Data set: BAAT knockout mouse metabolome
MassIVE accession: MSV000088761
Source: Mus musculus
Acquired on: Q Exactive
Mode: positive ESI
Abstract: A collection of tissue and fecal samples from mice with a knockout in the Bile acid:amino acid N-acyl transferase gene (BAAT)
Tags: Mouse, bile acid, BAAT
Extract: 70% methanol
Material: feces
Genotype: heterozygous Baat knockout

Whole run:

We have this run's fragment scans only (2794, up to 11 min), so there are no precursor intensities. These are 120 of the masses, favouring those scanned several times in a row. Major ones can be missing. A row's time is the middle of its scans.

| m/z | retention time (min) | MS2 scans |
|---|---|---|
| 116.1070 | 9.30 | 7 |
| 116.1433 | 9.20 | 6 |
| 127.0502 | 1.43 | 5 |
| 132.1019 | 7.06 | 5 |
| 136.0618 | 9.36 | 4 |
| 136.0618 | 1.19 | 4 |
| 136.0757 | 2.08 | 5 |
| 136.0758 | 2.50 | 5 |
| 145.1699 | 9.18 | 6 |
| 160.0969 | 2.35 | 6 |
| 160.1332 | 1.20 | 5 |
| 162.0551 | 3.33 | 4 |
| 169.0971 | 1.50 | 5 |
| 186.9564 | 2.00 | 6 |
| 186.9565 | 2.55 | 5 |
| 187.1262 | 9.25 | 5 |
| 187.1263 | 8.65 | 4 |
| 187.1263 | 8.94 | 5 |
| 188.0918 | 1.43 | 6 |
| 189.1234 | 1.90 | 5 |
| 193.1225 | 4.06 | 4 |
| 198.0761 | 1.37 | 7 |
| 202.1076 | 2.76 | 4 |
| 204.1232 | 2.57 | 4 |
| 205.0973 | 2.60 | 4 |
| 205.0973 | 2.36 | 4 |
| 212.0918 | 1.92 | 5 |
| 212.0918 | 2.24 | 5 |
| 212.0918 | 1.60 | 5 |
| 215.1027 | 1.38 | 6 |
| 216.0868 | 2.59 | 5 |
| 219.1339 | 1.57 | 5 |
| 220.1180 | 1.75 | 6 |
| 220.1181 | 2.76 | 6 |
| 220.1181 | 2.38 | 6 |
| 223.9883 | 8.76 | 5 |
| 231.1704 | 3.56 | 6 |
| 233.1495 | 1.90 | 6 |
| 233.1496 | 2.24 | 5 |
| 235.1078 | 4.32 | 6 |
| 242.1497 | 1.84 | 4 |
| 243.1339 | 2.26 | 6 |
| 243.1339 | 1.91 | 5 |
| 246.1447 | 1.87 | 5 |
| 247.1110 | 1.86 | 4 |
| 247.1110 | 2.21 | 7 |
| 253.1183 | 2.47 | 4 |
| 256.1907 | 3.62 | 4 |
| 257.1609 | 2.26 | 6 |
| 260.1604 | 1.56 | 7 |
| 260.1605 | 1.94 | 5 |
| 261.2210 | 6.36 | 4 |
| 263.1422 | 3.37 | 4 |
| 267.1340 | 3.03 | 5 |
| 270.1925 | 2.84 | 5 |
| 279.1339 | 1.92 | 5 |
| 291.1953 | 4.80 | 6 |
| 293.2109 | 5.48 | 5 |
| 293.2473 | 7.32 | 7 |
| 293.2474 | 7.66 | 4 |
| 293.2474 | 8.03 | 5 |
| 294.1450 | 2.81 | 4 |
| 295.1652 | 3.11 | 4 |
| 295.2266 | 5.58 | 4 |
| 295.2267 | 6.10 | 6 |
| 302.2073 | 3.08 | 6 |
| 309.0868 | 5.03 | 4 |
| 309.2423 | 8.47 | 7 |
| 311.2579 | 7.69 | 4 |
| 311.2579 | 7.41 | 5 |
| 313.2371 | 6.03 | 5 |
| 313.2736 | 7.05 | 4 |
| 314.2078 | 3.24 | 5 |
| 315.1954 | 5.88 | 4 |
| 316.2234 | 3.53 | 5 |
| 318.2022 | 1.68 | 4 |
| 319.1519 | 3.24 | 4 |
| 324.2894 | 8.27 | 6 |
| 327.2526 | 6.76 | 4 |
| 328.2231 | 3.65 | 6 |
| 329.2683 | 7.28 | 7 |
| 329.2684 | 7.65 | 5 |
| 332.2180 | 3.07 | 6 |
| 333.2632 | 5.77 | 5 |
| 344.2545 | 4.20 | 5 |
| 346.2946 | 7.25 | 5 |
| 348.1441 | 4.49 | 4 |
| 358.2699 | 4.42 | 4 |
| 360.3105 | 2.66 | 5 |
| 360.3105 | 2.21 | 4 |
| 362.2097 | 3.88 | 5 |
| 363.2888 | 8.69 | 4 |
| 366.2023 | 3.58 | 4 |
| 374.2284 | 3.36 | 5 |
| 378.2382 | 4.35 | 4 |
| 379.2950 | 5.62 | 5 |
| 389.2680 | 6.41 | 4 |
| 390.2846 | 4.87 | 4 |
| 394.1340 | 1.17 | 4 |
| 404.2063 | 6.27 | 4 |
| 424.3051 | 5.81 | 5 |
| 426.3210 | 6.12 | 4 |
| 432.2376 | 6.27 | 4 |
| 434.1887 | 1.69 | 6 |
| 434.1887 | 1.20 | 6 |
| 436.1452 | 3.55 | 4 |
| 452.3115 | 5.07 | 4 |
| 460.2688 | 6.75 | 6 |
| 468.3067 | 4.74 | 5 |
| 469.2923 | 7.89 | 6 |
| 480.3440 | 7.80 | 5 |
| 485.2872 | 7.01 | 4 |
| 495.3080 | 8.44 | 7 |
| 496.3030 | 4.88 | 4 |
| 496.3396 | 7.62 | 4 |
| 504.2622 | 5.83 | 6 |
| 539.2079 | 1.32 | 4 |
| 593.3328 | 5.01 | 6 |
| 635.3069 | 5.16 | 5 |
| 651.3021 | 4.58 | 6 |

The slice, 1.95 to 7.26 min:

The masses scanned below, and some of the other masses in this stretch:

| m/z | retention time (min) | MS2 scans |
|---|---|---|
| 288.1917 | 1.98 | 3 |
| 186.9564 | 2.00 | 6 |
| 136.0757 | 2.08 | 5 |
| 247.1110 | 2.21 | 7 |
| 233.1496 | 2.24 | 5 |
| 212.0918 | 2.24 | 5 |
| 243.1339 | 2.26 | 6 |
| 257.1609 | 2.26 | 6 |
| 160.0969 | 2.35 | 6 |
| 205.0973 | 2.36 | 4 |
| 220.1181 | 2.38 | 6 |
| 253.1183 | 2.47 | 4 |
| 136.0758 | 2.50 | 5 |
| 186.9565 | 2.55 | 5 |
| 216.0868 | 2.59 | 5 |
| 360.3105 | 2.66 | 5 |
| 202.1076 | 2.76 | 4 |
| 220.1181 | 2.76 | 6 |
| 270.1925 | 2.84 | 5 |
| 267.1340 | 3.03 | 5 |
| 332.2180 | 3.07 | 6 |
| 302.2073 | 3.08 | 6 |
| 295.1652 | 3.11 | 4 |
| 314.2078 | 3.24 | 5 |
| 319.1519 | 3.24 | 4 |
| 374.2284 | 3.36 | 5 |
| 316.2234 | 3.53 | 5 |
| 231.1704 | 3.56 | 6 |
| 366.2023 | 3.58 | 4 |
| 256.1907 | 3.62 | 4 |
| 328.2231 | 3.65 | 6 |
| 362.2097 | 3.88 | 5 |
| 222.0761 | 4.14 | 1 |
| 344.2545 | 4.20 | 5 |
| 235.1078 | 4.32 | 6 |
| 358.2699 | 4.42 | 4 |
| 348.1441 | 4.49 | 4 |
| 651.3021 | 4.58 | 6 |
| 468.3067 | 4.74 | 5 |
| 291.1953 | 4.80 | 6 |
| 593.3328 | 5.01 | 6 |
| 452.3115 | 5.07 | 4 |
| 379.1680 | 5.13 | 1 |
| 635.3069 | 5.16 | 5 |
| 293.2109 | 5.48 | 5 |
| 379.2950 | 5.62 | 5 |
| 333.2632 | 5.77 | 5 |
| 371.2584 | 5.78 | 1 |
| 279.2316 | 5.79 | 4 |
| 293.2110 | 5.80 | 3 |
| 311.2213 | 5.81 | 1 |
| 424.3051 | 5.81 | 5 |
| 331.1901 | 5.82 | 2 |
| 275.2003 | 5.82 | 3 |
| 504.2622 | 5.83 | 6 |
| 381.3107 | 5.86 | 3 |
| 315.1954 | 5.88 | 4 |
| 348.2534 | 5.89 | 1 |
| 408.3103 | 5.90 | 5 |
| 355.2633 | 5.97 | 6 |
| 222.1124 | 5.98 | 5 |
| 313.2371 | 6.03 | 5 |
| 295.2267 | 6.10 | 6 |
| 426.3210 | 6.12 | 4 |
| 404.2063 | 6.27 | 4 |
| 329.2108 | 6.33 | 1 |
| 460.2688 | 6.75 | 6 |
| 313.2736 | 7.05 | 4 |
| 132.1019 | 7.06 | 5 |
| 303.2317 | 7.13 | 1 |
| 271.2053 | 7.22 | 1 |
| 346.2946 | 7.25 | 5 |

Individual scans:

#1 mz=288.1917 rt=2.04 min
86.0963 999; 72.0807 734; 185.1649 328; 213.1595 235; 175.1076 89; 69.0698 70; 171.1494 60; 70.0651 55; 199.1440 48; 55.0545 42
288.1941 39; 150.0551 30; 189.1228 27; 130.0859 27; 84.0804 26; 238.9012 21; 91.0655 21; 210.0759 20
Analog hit: Leucylvaline | CC(C)CC(N)C(=O)NC(C(=O)O)C(C)C | [M+H]+ | delta +57.0215 | +C2H3NO. Formula C13H25N3O4, [M+H]+. The scaffold is a hypothesis.
Annotated peaks: m/z 55.0545 C4H7+; m/z 69.0698 C5H9+; m/z 70.0651 C4H8N+; m/z 72.0807 C4H10N+; m/z 86.0963 C5H12N+; m/z 175.1076 C7H15N2O3+; m/z 185.1649 C10H21N2O+; m/z 189.1228 C8H17N2O3+; m/z 288.1941 C13H26N3O4+ (precursor)

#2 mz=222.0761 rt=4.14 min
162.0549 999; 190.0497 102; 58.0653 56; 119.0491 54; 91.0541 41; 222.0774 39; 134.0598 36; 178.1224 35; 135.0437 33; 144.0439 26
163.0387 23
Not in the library, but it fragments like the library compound (O=C(O)CCN1Cc2ccccc2C1=O) offset by +15.9949 = +O. So [M+H]+ of C11H11NO4. Treat the relationship as a lead only.
Annotated peaks: m/z 91.0541 C7H7+; m/z 119.0491 C8H7O+; m/z 134.0598 C8H8NO+; m/z 135.0437 C8H7O2+; m/z 144.0439 C9H6NO+; m/z 162.0549 C9H8NO2+; m/z 222.0774 C11H12NO4+ (precursor)

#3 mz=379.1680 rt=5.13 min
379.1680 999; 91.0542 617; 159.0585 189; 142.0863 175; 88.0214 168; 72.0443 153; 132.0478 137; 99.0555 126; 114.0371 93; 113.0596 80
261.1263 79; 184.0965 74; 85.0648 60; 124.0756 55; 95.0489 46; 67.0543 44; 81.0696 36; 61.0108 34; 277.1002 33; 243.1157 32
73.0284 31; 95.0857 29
The ion is C19H27N2O4S+.
Annotated peaks: m/z 61.0108 C2H5S+; m/z 67.0543 C5H7+; m/z 72.0443 C3H6NO+; m/z 73.0284 C3H5O2+; m/z 81.0696 C6H9+; m/z 85.0648 C5H9O+; m/z 88.0214 C3H6NS+; m/z 91.0542 C7H7+; m/z 95.0489 C6H7O+; m/z 95.0857 C7H11+; m/z 99.0555 C4H7N2O+; m/z 113.0596 C6H9O2+; m/z 114.0371 C5H8NS+; m/z 124.0756 C7H10NO+; m/z 132.0478 C5H10NOS+; m/z 142.0863 C7H12NO2+; m/z 159.0585 C6H11N2OS+; m/z 184.0965 C9H14NO3+; m/z 243.1157 C11H19N2O2S+; m/z 261.1263 C11H21N2O3S+; m/z 277.1002 C14H17N2O2S+; m/z 379.1680 C19H27N2O4S+ (precursor)
Chance of each structure for C19H28N2O5S [M+H-H2O]+: CC(C)(CO)C(O)C(=O)NCCC(=O)NCCSC(=O)Cc1ccccc1 (in silico): 13%; none of these: 87%

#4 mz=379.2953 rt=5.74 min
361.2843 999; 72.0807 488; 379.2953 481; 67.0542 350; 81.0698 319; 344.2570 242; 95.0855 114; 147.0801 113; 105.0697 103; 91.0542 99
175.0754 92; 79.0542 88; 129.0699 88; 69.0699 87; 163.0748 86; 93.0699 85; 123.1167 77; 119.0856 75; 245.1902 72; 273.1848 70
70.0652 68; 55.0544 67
Ion C22H39N2O3+, likely [M+H]+ of C22H38N2O3; structure open.
Annotated peaks: m/z 55.0544 C4H7+; m/z 67.0542 C5H7+; m/z 69.0699 C5H9+; m/z 70.0652 C4H8N+; m/z 72.0807 C4H10N+; m/z 79.0542 C6H7+; m/z 81.0698 C6H9+; m/z 91.0542 C7H7+; m/z 93.0699 C7H9+; m/z 95.0855 C7H11+; m/z 105.0697 C8H9+; m/z 119.0856 C9H11+; m/z 123.1167 C9H15+; m/z 129.0699 C10H9+; m/z 147.0801 C10H11O+; m/z 163.0748 C10H11O2+; m/z 175.0754 C11H11O2+; m/z 245.1902 C17H25O+; m/z 344.2570 C22H34NO2+; m/z 361.2843 C22H37N2O2+; m/z 379.2953 C22H39N2O3+ (precursor)

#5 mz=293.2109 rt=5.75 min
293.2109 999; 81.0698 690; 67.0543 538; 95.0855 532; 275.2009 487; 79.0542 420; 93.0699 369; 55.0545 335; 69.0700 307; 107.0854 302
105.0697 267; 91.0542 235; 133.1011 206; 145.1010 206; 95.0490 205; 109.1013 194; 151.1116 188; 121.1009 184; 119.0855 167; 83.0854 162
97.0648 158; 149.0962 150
The ion is C18H29O3+. Likely class: Fatty Acyls.
Annotated peaks: m/z 55.0545 C4H7+; m/z 67.0543 C5H7+; m/z 69.0700 C5H9+; m/z 79.0542 C6H7+; m/z 81.0698 C6H9+; m/z 83.0854 C6H11+; m/z 91.0542 C7H7+; m/z 93.0699 C7H9+; m/z 95.0490 C6H7O+; m/z 95.0855 C7H11+; m/z 97.0648 C6H9O+; m/z 105.0697 C8H9+; m/z 107.0854 C8H11+; m/z 109.1013 C8H13+; m/z 119.0855 C9H11+; m/z 121.1009 C9H13+; m/z 133.1011 C10H13+; m/z 145.1010 C11H13+; m/z 149.0962 C10H13O+; m/z 151.1116 C10H15O+; m/z 275.2009 C18H27O2+; m/z 293.2109 C18H29O3+ (precursor)

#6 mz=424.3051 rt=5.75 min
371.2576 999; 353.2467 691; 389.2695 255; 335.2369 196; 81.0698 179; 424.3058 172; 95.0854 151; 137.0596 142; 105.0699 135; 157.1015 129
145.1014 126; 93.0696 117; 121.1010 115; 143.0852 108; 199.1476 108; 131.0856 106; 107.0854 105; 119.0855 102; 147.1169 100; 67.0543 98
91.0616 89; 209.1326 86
Tentative: 3-Dehydrocholic acid (C24H38O5, [M+NH4]+), CC(CCC(=O)O)C1CCC2C3C(O)CC4CC(=O)CCC4(C)C3CC(O)C12C, or a close isomer. Belongs to Steroids and steroid derivatives.
Annotated peaks: m/z 67.0543 C5H7+; m/z 81.0698 C6H9+; m/z 93.0696 C7H9+; m/z 95.0854 C7H11+; m/z 105.0699 C8H9+; m/z 107.0854 C8H11+; m/z 119.0855 C9H11+; m/z 121.1010 C9H13+; m/z 131.0856 C10H11+; m/z 143.0852 C11H11+; m/z 145.1014 C11H13+; m/z 147.1169 C11H15+; m/z 157.1015 C12H13+; m/z 199.1476 C15H19+; m/z 335.2369 C24H31O+; m/z 353.2467 C24H33O2+; m/z 371.2576 C24H35O3+; m/z 424.3058 C24H42NO5+ (precursor)

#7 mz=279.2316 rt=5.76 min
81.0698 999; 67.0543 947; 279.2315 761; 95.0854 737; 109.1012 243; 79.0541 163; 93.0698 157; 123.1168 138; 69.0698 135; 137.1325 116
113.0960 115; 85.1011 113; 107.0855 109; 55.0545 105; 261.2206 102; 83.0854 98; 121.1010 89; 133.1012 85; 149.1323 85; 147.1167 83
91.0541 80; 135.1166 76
The ion is C18H31O2+. Likely class: Fatty Acyls.
Annotated peaks: m/z 55.0545 C4H7+; m/z 67.0543 C5H7+; m/z 69.0698 C5H9+; m/z 79.0541 C6H7+; m/z 81.0698 C6H9+; m/z 83.0854 C6H11+; m/z 85.1011 C6H13+; m/z 91.0541 C7H7+; m/z 93.0698 C7H9+; m/z 95.0854 C7H11+; m/z 107.0855 C8H11+; m/z 109.1012 C8H13+; m/z 113.0960 C7H13O+; m/z 121.1010 C9H13+; m/z 123.1168 C9H15+; m/z 133.1012 C10H13+; m/z 135.1166 C10H15+; m/z 137.1325 C10H17+; m/z 147.1167 C11H15+; m/z 149.1323 C11H17+; m/z 261.2206 C18H29O+; m/z 279.2315 C18H31O2+ (precursor)

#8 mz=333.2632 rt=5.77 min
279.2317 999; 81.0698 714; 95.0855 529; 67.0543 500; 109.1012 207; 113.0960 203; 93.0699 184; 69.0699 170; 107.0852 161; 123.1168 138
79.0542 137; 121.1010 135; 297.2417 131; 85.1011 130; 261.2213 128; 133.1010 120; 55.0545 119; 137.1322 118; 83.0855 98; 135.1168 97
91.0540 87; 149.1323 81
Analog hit: FA 18:1;O2 | [M+H]+ | delta +18.0106 | +H2O. Ion formula C18H37O5+. Likely change: water added: a hydrated form, or a less dehydrated ion of the same compound. The scaffold is a hypothesis.
Annotated peaks: m/z 55.0545 C4H7+; m/z 67.0543 C5H7+; m/z 69.0699 C5H9+; m/z 79.0542 C6H7+; m/z 81.0698 C6H9+; m/z 83.0855 C6H11+; m/z 85.1011 C6H13+; m/z 91.0540 C7H7+; m/z 93.0699 C7H9+; m/z 95.0855 C7H11+; m/z 107.0852 C8H11+; m/z 109.1012 C8H13+; m/z 113.0960 C7H13O+; m/z 121.1010 C9H13+; m/z 123.1168 C9H15+; m/z 133.1010 C10H13+; m/z 135.1168 C10H15+; m/z 137.1322 C10H17+; m/z 149.1323 C11H17+; m/z 261.2213 C18H29O+; m/z 279.2317 C18H31O2+; m/z 297.2417 C18H33O3+

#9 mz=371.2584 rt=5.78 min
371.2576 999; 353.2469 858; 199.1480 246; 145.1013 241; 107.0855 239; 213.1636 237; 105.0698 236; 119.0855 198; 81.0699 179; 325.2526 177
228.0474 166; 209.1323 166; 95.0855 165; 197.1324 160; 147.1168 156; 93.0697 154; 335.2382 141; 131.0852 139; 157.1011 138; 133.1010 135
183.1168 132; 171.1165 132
Comes out with scan 6, and together they fit one molecule, C24H38O5, as [M+NH4]+ there and [M+H-2H2O]+ here. So this ion is probably C24H35O3+.
Annotated peaks: m/z 81.0699 C6H9+; m/z 93.0697 C7H9+; m/z 95.0855 C7H11+; m/z 105.0698 C8H9+; m/z 107.0855 C8H11+; m/z 119.0855 C9H11+; m/z 131.0852 C10H11+; m/z 133.1010 C10H13+; m/z 145.1013 C11H13+; m/z 147.1168 C11H15+; m/z 157.1011 C12H13+; m/z 171.1165 C13H15+; m/z 183.1168 C14H15+; m/z 197.1324 C15H17+; m/z 199.1480 C15H19+; m/z 209.1323 C16H17+; m/z 213.1636 C16H21+; m/z 325.2526 C23H33O+; m/z 353.2469 C24H33O2+; m/z 371.2576 C24H35O3+ (precursor)

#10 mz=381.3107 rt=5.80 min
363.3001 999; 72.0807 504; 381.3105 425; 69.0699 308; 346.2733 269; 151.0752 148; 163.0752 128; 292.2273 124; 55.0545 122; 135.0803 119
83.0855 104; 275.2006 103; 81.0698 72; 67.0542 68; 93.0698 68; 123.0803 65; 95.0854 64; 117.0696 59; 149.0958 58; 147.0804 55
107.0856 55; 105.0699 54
Ion formula probably C22H41N2O3+.
Annotated peaks: m/z 55.0545 C4H7+; m/z 67.0542 C5H7+; m/z 69.0699 C5H9+; m/z 72.0807 C4H10N+; m/z 81.0698 C6H9+; m/z 83.0855 C6H11+; m/z 93.0698 C7H9+; m/z 95.0854 C7H11+; m/z 105.0699 C8H9+; m/z 107.0856 C8H11+; m/z 117.0696 C9H9+; m/z 123.0803 C8H11O+; m/z 135.0803 C9H11O+; m/z 147.0804 C10H11O+; m/z 149.0958 C10H13O+; m/z 151.0752 C9H11O2+; m/z 163.0752 C10H11O2+; m/z 292.2273 C18H30NO2+; m/z 346.2733 C22H36NO2+; m/z 363.3001 C22H39N2O2+; m/z 381.3105 C22H41N2O3+ (precursor)

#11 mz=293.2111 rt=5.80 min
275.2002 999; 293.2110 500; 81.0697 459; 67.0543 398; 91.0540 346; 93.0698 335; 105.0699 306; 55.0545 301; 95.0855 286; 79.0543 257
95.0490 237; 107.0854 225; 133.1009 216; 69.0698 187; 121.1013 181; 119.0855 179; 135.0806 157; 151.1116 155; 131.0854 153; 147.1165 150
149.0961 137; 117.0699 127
The ion is C18H29O3+. Likely class: Fatty Acyls.
Annotated peaks: m/z 55.0545 C4H7+; m/z 67.0543 C5H7+; m/z 69.0698 C5H9+; m/z 79.0543 C6H7+; m/z 81.0697 C6H9+; m/z 91.0540 C7H7+; m/z 93.0698 C7H9+; m/z 95.0490 C6H7O+; m/z 95.0855 C7H11+; m/z 105.0699 C8H9+; m/z 107.0854 C8H11+; m/z 117.0699 C9H9+; m/z 119.0855 C9H11+; m/z 121.1013 C9H13+; m/z 131.0854 C10H11+; m/z 133.1009 C10H13+; m/z 135.0806 C9H11O+; m/z 147.1165 C11H15+; m/z 149.0961 C10H13O+; m/z 151.1116 C10H15O+; m/z 275.2002 C18H27O2+; m/z 293.2110 C18H29O3+ (precursor)

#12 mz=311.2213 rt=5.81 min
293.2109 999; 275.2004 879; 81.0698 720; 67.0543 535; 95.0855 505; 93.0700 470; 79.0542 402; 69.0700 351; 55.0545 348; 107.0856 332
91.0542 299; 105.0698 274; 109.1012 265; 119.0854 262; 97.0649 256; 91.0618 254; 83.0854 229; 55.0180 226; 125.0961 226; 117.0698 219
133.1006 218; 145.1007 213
The ion is C18H31O4+.
Annotated peaks: m/z 55.0180 C3H3O+; m/z 55.0545 C4H7+; m/z 67.0543 C5H7+; m/z 69.0700 C5H9+; m/z 79.0542 C6H7+; m/z 81.0698 C6H9+; m/z 83.0854 C6H11+; m/z 91.0542 C7H7+; m/z 93.0700 C7H9+; m/z 95.0855 C7H11+; m/z 97.0649 C6H9O+; m/z 105.0698 C8H9+; m/z 107.0856 C8H11+; m/z 109.1012 C8H13+; m/z 117.0698 C9H9+; m/z 119.0854 C9H11+; m/z 125.0961 C8H13O+; m/z 133.1006 C10H13+; m/z 145.1007 C11H13+; m/z 275.2004 C18H27O2+; m/z 293.2109 C18H29O3+

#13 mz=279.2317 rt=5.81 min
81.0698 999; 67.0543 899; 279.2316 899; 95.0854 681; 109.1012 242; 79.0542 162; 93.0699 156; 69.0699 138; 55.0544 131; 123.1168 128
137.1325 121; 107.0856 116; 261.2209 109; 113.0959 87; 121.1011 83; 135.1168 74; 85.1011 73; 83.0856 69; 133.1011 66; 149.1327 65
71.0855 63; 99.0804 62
The ion is C18H31O2+. Likely class: Fatty Acyls.
Annotated peaks: m/z 55.0544 C4H7+; m/z 67.0543 C5H7+; m/z 69.0699 C5H9+; m/z 71.0855 C5H11+; m/z 79.0542 C6H7+; m/z 81.0698 C6H9+; m/z 83.0856 C6H11+; m/z 85.1011 C6H13+; m/z 93.0699 C7H9+; m/z 95.0854 C7H11+; m/z 99.0804 C6H11O+; m/z 107.0856 C8H11+; m/z 109.1012 C8H13+; m/z 113.0959 C7H13O+; m/z 121.1011 C9H13+; m/z 123.1168 C9H15+; m/z 133.1011 C10H13+; m/z 135.1168 C10H15+; m/z 137.1325 C10H17+; m/z 149.1327 C11H17+; m/z 261.2209 C18H29O+; m/z 279.2316 C18H31O2+ (precursor)

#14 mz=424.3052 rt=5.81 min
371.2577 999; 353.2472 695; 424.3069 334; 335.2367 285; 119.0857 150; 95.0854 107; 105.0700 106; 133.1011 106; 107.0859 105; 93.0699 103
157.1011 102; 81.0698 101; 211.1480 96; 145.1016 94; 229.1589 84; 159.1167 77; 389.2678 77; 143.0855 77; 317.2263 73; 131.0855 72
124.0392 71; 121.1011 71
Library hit: 3-Dehydrocholic acid; C24H38O5; [M+NH4]+; CC(CCC(=O)O)C1CCC2C3C(O)CC4CC(=O)CCC4(C)C3CC(O)C12C. Compound class: Lipids and lipid-like molecules / Steroids and steroid derivatives.
Annotated peaks: m/z 81.0698 C6H9+; m/z 93.0699 C7H9+; m/z 95.0854 C7H11+; m/z 105.0700 C8H9+; m/z 107.0859 C8H11+; m/z 119.0857 C9H11+; m/z 121.1011 C9H13+; m/z 131.0855 C10H11+; m/z 133.1011 C10H13+; m/z 143.0855 C11H11+; m/z 145.1016 C11H13+; m/z 157.1011 C12H13+; m/z 159.1167 C12H15+; m/z 211.1480 C16H19+; m/z 335.2367 C24H31O+; m/z 353.2472 C24H33O2+; m/z 371.2577 C24H35O3+; m/z 424.3069 C24H42NO5+ (precursor)

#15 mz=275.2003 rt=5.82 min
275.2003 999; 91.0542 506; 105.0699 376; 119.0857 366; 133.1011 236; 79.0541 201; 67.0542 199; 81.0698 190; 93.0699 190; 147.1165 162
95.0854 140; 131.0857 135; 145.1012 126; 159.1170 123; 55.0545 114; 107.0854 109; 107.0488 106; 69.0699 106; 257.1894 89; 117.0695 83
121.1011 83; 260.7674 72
The ion is C18H27O2+. Likely class: Fatty Acyls.
Annotated peaks: m/z 55.0545 C4H7+; m/z 67.0542 C5H7+; m/z 69.0699 C5H9+; m/z 79.0541 C6H7+; m/z 81.0698 C6H9+; m/z 91.0542 C7H7+; m/z 93.0699 C7H9+; m/z 95.0854 C7H11+; m/z 105.0699 C8H9+; m/z 107.0488 C7H7O+; m/z 107.0854 C8H11+; m/z 117.0695 C9H9+; m/z 119.0857 C9H11+; m/z 121.1011 C9H13+; m/z 131.0857 C10H11+; m/z 133.1011 C10H13+; m/z 145.1012 C11H13+; m/z 147.1165 C11H15+; m/z 159.1170 C12H15+; m/z 257.1894 C18H25O+; m/z 275.2003 C18H27O2+ (precursor)

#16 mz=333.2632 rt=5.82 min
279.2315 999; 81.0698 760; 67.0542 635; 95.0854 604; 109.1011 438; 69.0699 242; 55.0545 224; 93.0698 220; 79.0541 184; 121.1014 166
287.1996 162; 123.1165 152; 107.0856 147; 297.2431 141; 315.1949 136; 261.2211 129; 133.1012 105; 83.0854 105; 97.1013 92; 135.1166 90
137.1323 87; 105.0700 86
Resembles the [M+H]+ spectrum of 13,14-dihydro Prostaglandin F1-alpha (CCCCCC(O)CCC1C(O)CC(O)C1CCCCCCC(=O)O, m/z 359.2792); the precursor differs by -C2H2. Formula C18H36O5, [M+H]+. Probably C2H2 fewer; the site is not known. The scaffold is a hypothesis.
Annotated peaks: m/z 55.0545 C4H7+; m/z 67.0542 C5H7+; m/z 69.0699 C5H9+; m/z 79.0541 C6H7+; m/z 81.0698 C6H9+; m/z 83.0854 C6H11+; m/z 93.0698 C7H9+; m/z 95.0854 C7H11+; m/z 97.1013 C7H13+; m/z 105.0700 C8H9+; m/z 107.0856 C8H11+; m/z 109.1011 C8H13+; m/z 121.1014 C9H13+; m/z 123.1165 C9H15+; m/z 133.1012 C10H13+; m/z 135.1166 C10H15+; m/z 137.1323 C10H17+; m/z 261.2211 C18H29O+; m/z 279.2315 C18H31O2+; m/z 297.2431 C18H33O3+

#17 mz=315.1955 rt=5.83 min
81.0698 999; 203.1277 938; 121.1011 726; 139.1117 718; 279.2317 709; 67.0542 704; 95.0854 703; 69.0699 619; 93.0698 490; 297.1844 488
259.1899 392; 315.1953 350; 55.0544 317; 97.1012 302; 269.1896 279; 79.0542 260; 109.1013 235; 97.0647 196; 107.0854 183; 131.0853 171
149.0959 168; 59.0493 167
The ion is C20H27O3+.
Annotated peaks: m/z 55.0544 C4H7+; m/z 59.0493 C3H7O+; m/z 67.0542 C5H7+; m/z 69.0699 C5H9+; m/z 79.0542 C6H7+; m/z 81.0698 C6H9+; m/z 93.0698 C7H9+; m/z 95.0854 C7H11+; m/z 97.0647 C6H9O+; m/z 97.1012 C7H13+; m/z 107.0854 C8H11+; m/z 109.1013 C8H13+; m/z 121.1011 C9H13+; m/z 131.0853 C10H11+; m/z 139.1117 C9H15O+; m/z 149.0959 C10H13O+; m/z 269.1896 C19H25O+; m/z 297.1844 C20H25O2+; m/z 315.1953 C20H27O3+ (precursor)

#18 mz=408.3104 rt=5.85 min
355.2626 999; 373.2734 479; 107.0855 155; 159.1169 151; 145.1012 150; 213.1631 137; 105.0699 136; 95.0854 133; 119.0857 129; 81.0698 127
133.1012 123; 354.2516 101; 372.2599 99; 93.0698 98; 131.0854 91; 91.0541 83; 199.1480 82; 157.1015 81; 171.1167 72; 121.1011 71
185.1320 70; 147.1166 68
The ion is C24H42NO4+. Likely class: Steroids and steroid derivatives.
Annotated peaks: m/z 81.0698 C6H9+; m/z 91.0541 C7H7+; m/z 93.0698 C7H9+; m/z 95.0854 C7H11+; m/z 105.0699 C8H9+; m/z 107.0855 C8H11+; m/z 119.0857 C9H11+; m/z 121.1011 C9H13+; m/z 131.0854 C10H11+; m/z 133.1012 C10H13+; m/z 145.1012 C11H13+; m/z 147.1166 C11H15+; m/z 157.1015 C12H13+; m/z 159.1169 C12H15+; m/z 171.1167 C13H15+; m/z 185.1320 C14H17+; m/z 199.1480 C15H19+; m/z 213.1631 C16H21+; m/z 355.2626 C24H35O2+; m/z 373.2734 C24H37O3+
Chance of each structure for C24H38O4 [M+NH4]+: Apocholic acid, CC(CCC(=O)O)C1CCC2=C3CCC4CC(O)CCC4(C)C3CC(O)C21C: 37%; 7alpha-hydroxy-3-oxo-5beta-cholan-24-oate, CC(CCC(=O)O)C1CCC2C3C(O)CC4CC(=O)CCC4(C)C3CCC12C: 7%; none of these: 56%

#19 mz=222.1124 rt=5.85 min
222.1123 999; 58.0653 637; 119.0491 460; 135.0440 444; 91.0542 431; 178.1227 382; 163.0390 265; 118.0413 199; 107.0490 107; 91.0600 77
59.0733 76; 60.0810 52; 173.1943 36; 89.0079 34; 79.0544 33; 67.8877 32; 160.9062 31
The ion is C12H16NO3+.
Annotated peaks: m/z 58.0653 C3H8N+; m/z 60.0810 C3H10N+; m/z 79.0544 C6H7+; m/z 91.0542 C7H7+; m/z 107.0490 C7H7O+; m/z 118.0413 C8H6O+•; m/z 119.0491 C8H7O+; m/z 135.0440 C8H7O2+; m/z 163.0390 C9H7O3+; m/z 178.1227 C11H16NO+; m/z 222.1123 C12H16NO3+ (precursor)

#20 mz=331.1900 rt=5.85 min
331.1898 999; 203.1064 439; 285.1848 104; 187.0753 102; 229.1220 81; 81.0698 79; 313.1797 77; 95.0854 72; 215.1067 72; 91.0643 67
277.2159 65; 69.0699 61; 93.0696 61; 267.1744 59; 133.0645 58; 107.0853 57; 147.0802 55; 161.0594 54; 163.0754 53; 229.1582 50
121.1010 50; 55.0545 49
The ion is C20H27O4+.
Annotated peaks: m/z 55.0545 C4H7+; m/z 69.0699 C5H9+; m/z 81.0698 C6H9+; m/z 93.0696 C7H9+; m/z 95.0854 C7H11+; m/z 107.0853 C8H11+; m/z 121.1010 C9H13+; m/z 133.0645 C9H9O+; m/z 147.0802 C10H11O+; m/z 161.0594 C10H9O2+; m/z 163.0754 C10H11O2+; m/z 187.0753 C12H11O2+; m/z 203.1064 C13H15O2+; m/z 215.1067 C14H15O2+; m/z 229.1220 C15H17O2+; m/z 229.1582 C16H21O+; m/z 267.1744 C19H23O+; m/z 285.1848 C19H25O2+; m/z 313.1797 C20H25O3+; m/z 331.1898 C20H27O4+ (precursor)

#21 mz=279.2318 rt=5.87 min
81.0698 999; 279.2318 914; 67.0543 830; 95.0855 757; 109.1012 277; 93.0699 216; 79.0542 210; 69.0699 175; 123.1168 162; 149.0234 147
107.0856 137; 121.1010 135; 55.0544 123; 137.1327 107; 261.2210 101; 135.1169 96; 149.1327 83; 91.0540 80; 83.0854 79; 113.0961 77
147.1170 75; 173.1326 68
The ion is C18H31O2+. Likely class: Fatty Acyls.
Annotated peaks: m/z 55.0544 C4H7+; m/z 67.0543 C5H7+; m/z 69.0699 C5H9+; m/z 79.0542 C6H7+; m/z 81.0698 C6H9+; m/z 83.0854 C6H11+; m/z 91.0540 C7H7+; m/z 93.0699 C7H9+; m/z 95.0855 C7H11+; m/z 107.0856 C8H11+; m/z 109.1012 C8H13+; m/z 113.0961 C7H13O+; m/z 121.1010 C9H13+; m/z 123.1168 C9H15+; m/z 135.1169 C10H15+; m/z 137.1327 C10H17+; m/z 147.1170 C11H15+; m/z 149.1327 C11H17+; m/z 261.2210 C18H29O+; m/z 279.2318 C18H31O2+ (precursor)

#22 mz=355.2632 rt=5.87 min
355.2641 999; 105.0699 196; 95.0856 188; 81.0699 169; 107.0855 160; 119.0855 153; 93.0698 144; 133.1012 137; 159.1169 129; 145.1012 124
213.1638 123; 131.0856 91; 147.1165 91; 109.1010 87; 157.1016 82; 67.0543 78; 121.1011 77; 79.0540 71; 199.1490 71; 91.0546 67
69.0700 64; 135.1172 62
The ion is C24H35O2+. Likely class: Steroids and steroid derivatives. Possibly formed in the source.
Annotated peaks: m/z 67.0543 C5H7+; m/z 69.0700 C5H9+; m/z 79.0540 C6H7+; m/z 81.0699 C6H9+; m/z 91.0546 C7H7+; m/z 93.0698 C7H9+; m/z 95.0856 C7H11+; m/z 105.0699 C8H9+; m/z 107.0855 C8H11+; m/z 109.1010 C8H13+; m/z 119.0855 C9H11+; m/z 121.1011 C9H13+; m/z 131.0856 C10H11+; m/z 133.1012 C10H13+; m/z 135.1172 C10H15+; m/z 145.1012 C11H13+; m/z 147.1165 C11H15+; m/z 157.1016 C12H13+; m/z 159.1169 C12H15+; m/z 199.1490 C15H19+; m/z 213.1638 C16H21+; m/z 355.2641 C24H35O2+ (precursor)

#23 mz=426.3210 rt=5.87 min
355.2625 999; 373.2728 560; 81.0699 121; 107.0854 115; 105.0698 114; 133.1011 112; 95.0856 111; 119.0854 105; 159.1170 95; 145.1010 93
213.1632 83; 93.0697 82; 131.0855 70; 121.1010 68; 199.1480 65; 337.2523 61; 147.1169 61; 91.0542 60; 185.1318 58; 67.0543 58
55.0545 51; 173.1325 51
cholic acid, C24H40O5, [M+NH4]+, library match (level 2). SMILES CC(CCC(=O)O)C1CCC2C3C(O)CC4CC(O)CCC4(C)C3CC(O)C12C. (Lipids and lipid-like molecules / Steroids and steroid derivatives).
Annotated peaks: m/z 55.0545 C4H7+; m/z 67.0543 C5H7+; m/z 81.0699 C6H9+; m/z 91.0542 C7H7+; m/z 93.0697 C7H9+; m/z 95.0856 C7H11+; m/z 105.0698 C8H9+; m/z 107.0854 C8H11+; m/z 119.0854 C9H11+; m/z 121.1010 C9H13+; m/z 131.0855 C10H11+; m/z 133.1011 C10H13+; m/z 145.1010 C11H13+; m/z 147.1169 C11H15+; m/z 159.1170 C12H15+; m/z 173.1325 C13H17+; m/z 185.1318 C14H17+; m/z 199.1480 C15H19+; m/z 213.1632 C16H21+; m/z 337.2523 C24H33O+; m/z 355.2625 C24H35O2+; m/z 373.2728 C24H37O3+

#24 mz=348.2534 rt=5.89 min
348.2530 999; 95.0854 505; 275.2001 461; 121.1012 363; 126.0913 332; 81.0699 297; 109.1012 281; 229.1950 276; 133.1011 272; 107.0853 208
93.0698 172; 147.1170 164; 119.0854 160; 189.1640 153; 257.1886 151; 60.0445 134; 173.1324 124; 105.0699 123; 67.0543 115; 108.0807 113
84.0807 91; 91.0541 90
The ion is C21H34NO3+.
Annotated peaks: m/z 60.0445 C2H6NO+; m/z 67.0543 C5H7+; m/z 81.0699 C6H9+; m/z 84.0807 C5H10N+; m/z 91.0541 C7H7+; m/z 93.0698 C7H9+; m/z 95.0854 C7H11+; m/z 105.0699 C8H9+; m/z 107.0853 C8H11+; m/z 108.0807 C7H10N+; m/z 109.1012 C8H13+; m/z 119.0854 C9H11+; m/z 121.1012 C9H13+; m/z 126.0913 C7H12NO+; m/z 133.1011 C10H13+; m/z 147.1170 C11H15+; m/z 173.1324 C13H17+; m/z 189.1640 C14H21+; m/z 229.1950 C17H25+; m/z 275.2001 C18H27O2+; m/z 348.2530 C21H34NO3+ (precursor)

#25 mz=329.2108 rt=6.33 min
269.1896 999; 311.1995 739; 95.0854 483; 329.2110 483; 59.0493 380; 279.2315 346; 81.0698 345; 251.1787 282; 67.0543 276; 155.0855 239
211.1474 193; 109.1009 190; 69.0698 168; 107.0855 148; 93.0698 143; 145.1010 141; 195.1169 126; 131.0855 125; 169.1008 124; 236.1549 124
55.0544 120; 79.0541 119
The ion is C21H29O3+.
Annotated peaks: m/z 55.0544 C4H7+; m/z 59.0493 C3H7O+; m/z 67.0543 C5H7+; m/z 69.0698 C5H9+; m/z 79.0541 C6H7+; m/z 81.0698 C6H9+; m/z 93.0698 C7H9+; m/z 95.0854 C7H11+; m/z 107.0855 C8H11+; m/z 109.1009 C8H13+; m/z 131.0855 C10H11+; m/z 145.1010 C11H13+; m/z 155.0855 C12H11+; m/z 169.1008 C13H13+; m/z 195.1169 C15H15+; m/z 211.1474 C16H19+; m/z 236.1549 C18H20+•; m/z 251.1787 C19H23+; m/z 269.1896 C19H25O+; m/z 311.1995 C21H27O2+; m/z 329.2110 C21H29O3+ (precursor)

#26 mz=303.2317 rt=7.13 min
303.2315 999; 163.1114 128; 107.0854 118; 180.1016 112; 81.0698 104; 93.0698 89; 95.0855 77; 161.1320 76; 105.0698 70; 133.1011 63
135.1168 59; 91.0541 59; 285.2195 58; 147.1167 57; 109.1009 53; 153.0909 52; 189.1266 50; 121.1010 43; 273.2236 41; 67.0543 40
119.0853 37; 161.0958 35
The ion is C20H31O2+.
Annotated peaks: m/z 67.0543 C5H7+; m/z 81.0698 C6H9+; m/z 91.0541 C7H7+; m/z 93.0698 C7H9+; m/z 95.0855 C7H11+; m/z 105.0698 C8H9+; m/z 107.0854 C8H11+; m/z 109.1009 C8H13+; m/z 119.0853 C9H11+; m/z 121.1010 C9H13+; m/z 133.1011 C10H13+; m/z 135.1168 C10H15+; m/z 147.1167 C11H15+; m/z 153.0909 C9H13O2+; m/z 161.0958 C11H13O+; m/z 161.1320 C12H17+; m/z 163.1114 C11H15O+; m/z 189.1266 C13H17O+; m/z 303.2315 C20H31O2+ (precursor)

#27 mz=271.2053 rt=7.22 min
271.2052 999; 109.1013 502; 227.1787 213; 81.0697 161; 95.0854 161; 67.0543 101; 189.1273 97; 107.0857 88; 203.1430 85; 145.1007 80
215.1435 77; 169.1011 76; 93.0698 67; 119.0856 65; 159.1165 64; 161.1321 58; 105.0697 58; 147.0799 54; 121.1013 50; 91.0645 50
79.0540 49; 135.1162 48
The ion is C19H27O+.
Annotated peaks: m/z 67.0543 C5H7+; m/z 79.0540 C6H7+; m/z 81.0697 C6H9+; m/z 93.0698 C7H9+; m/z 95.0854 C7H11+; m/z 105.0697 C8H9+; m/z 107.0857 C8H11+; m/z 109.1013 C8H13+; m/z 119.0856 C9H11+; m/z 121.1013 C9H13+; m/z 135.1162 C10H15+; m/z 145.1007 C11H13+; m/z 147.0799 C10H11O+; m/z 159.1165 C12H15+; m/z 161.1321 C12H17+; m/z 169.1011 C13H13+; m/z 189.1273 C13H17O+; m/z 203.1430 C14H19O+; m/z 215.1435 C15H19O+; m/z 227.1787 C17H23+; m/z 271.2052 C19H27O+ (precursor)

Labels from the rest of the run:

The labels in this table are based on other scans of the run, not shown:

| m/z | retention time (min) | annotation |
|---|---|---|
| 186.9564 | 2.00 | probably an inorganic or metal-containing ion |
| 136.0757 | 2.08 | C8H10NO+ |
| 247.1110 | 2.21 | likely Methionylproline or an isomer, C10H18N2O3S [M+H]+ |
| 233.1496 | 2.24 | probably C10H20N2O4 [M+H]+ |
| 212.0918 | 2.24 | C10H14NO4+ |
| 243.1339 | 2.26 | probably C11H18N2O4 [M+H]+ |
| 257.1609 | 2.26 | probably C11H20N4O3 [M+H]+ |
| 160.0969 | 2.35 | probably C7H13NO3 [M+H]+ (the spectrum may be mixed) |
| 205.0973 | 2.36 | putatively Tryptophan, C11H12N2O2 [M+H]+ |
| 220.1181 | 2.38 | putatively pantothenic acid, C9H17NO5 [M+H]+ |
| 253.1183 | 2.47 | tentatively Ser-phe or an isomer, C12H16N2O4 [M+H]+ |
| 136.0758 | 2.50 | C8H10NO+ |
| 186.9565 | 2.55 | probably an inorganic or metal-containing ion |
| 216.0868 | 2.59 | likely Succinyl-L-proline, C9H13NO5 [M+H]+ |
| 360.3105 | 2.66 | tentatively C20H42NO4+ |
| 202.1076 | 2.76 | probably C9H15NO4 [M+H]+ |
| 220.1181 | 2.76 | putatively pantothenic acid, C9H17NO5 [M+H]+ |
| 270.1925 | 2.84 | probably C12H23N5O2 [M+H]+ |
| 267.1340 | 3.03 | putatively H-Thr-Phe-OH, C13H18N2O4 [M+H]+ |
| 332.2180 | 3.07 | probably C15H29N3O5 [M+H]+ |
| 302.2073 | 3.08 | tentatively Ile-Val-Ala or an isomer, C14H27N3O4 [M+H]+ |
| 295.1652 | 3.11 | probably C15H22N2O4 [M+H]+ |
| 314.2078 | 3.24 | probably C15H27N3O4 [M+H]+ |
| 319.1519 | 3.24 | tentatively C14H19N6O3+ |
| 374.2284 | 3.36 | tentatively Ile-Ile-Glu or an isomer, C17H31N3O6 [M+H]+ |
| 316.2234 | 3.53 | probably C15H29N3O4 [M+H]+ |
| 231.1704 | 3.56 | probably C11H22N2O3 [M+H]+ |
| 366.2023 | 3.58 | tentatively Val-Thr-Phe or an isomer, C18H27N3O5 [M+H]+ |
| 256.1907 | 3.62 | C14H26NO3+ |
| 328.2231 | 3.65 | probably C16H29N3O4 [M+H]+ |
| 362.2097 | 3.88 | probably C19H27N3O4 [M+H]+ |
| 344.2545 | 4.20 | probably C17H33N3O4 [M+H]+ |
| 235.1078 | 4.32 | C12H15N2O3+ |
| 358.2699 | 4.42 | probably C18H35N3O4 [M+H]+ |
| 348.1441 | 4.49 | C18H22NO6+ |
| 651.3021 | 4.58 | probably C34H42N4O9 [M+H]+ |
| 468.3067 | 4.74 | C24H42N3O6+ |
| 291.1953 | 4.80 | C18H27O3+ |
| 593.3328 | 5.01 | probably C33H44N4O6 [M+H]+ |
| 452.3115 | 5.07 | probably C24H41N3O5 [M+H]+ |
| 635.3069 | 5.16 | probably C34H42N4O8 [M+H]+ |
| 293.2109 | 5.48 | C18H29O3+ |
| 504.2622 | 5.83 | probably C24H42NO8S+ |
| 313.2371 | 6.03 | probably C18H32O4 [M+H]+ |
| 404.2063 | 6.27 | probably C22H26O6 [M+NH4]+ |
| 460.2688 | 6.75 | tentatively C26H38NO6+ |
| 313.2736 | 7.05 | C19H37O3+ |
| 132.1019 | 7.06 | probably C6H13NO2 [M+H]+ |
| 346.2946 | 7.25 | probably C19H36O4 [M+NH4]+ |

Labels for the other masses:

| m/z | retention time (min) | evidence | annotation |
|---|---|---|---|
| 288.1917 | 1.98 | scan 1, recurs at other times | probably C13H25N3O4 [M+H]+ (perhaps background, or a peak's tail) |
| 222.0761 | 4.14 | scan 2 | probably C11H11NO4 [M+H]+ |
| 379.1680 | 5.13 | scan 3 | C19H27N2O4S+ |
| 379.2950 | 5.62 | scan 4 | probably C22H38N2O3 [M+H]+ |
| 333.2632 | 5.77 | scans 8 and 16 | probably C18H36O5 [M+H]+ |
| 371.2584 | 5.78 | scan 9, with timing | probably [M+H-2H2O]+ of the molecule that gives 424.3051 (putatively 3-Dehydrocholic acid) |
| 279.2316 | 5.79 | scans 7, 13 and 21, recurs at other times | C18H31O2+ (perhaps background, or a peak's tail) |
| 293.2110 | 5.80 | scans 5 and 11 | C18H29O3+ |
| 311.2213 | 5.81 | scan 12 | C18H31O4+ |
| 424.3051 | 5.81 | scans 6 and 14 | putatively 3-Dehydrocholic acid, C24H38O5 [M+NH4]+ |
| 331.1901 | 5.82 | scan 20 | C20H27O4+ |
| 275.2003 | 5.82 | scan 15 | C18H27O2+ |
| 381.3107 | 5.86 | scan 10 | tentatively C22H41N2O3+ |
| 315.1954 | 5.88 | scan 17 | C20H27O3+ |
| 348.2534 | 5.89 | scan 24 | C21H34NO3+ |
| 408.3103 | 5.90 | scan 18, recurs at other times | C24H42NO4+ (perhaps background, or a peak's tail) |
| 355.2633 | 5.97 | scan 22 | C24H35O2+ |
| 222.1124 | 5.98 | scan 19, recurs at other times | C12H16NO3+ (perhaps background, or a peak's tail) |
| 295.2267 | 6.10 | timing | probably [M+H-H2O]+ of the molecule that gives 313.2371 (C18H32O4) |
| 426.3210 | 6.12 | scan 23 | putatively cholic acid, C24H40O5 [M+NH4]+ |
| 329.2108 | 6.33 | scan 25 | C21H29O3+ |
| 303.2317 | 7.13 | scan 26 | C20H31O2+ |
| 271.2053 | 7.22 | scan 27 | C19H27O+ |

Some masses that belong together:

- At 5.81 min, 2 masses probably come from one molecule, putatively 3-Dehydrocholic acid (C24H38O5): 424.3051 [M+NH4]+ and 371.2584 [M+H-2H2O]+.
- At 6.03 min, 2 masses probably come from one molecule, C18H32O4: 313.2371 [M+H]+ and 295.2267 [M+H-H2O]+.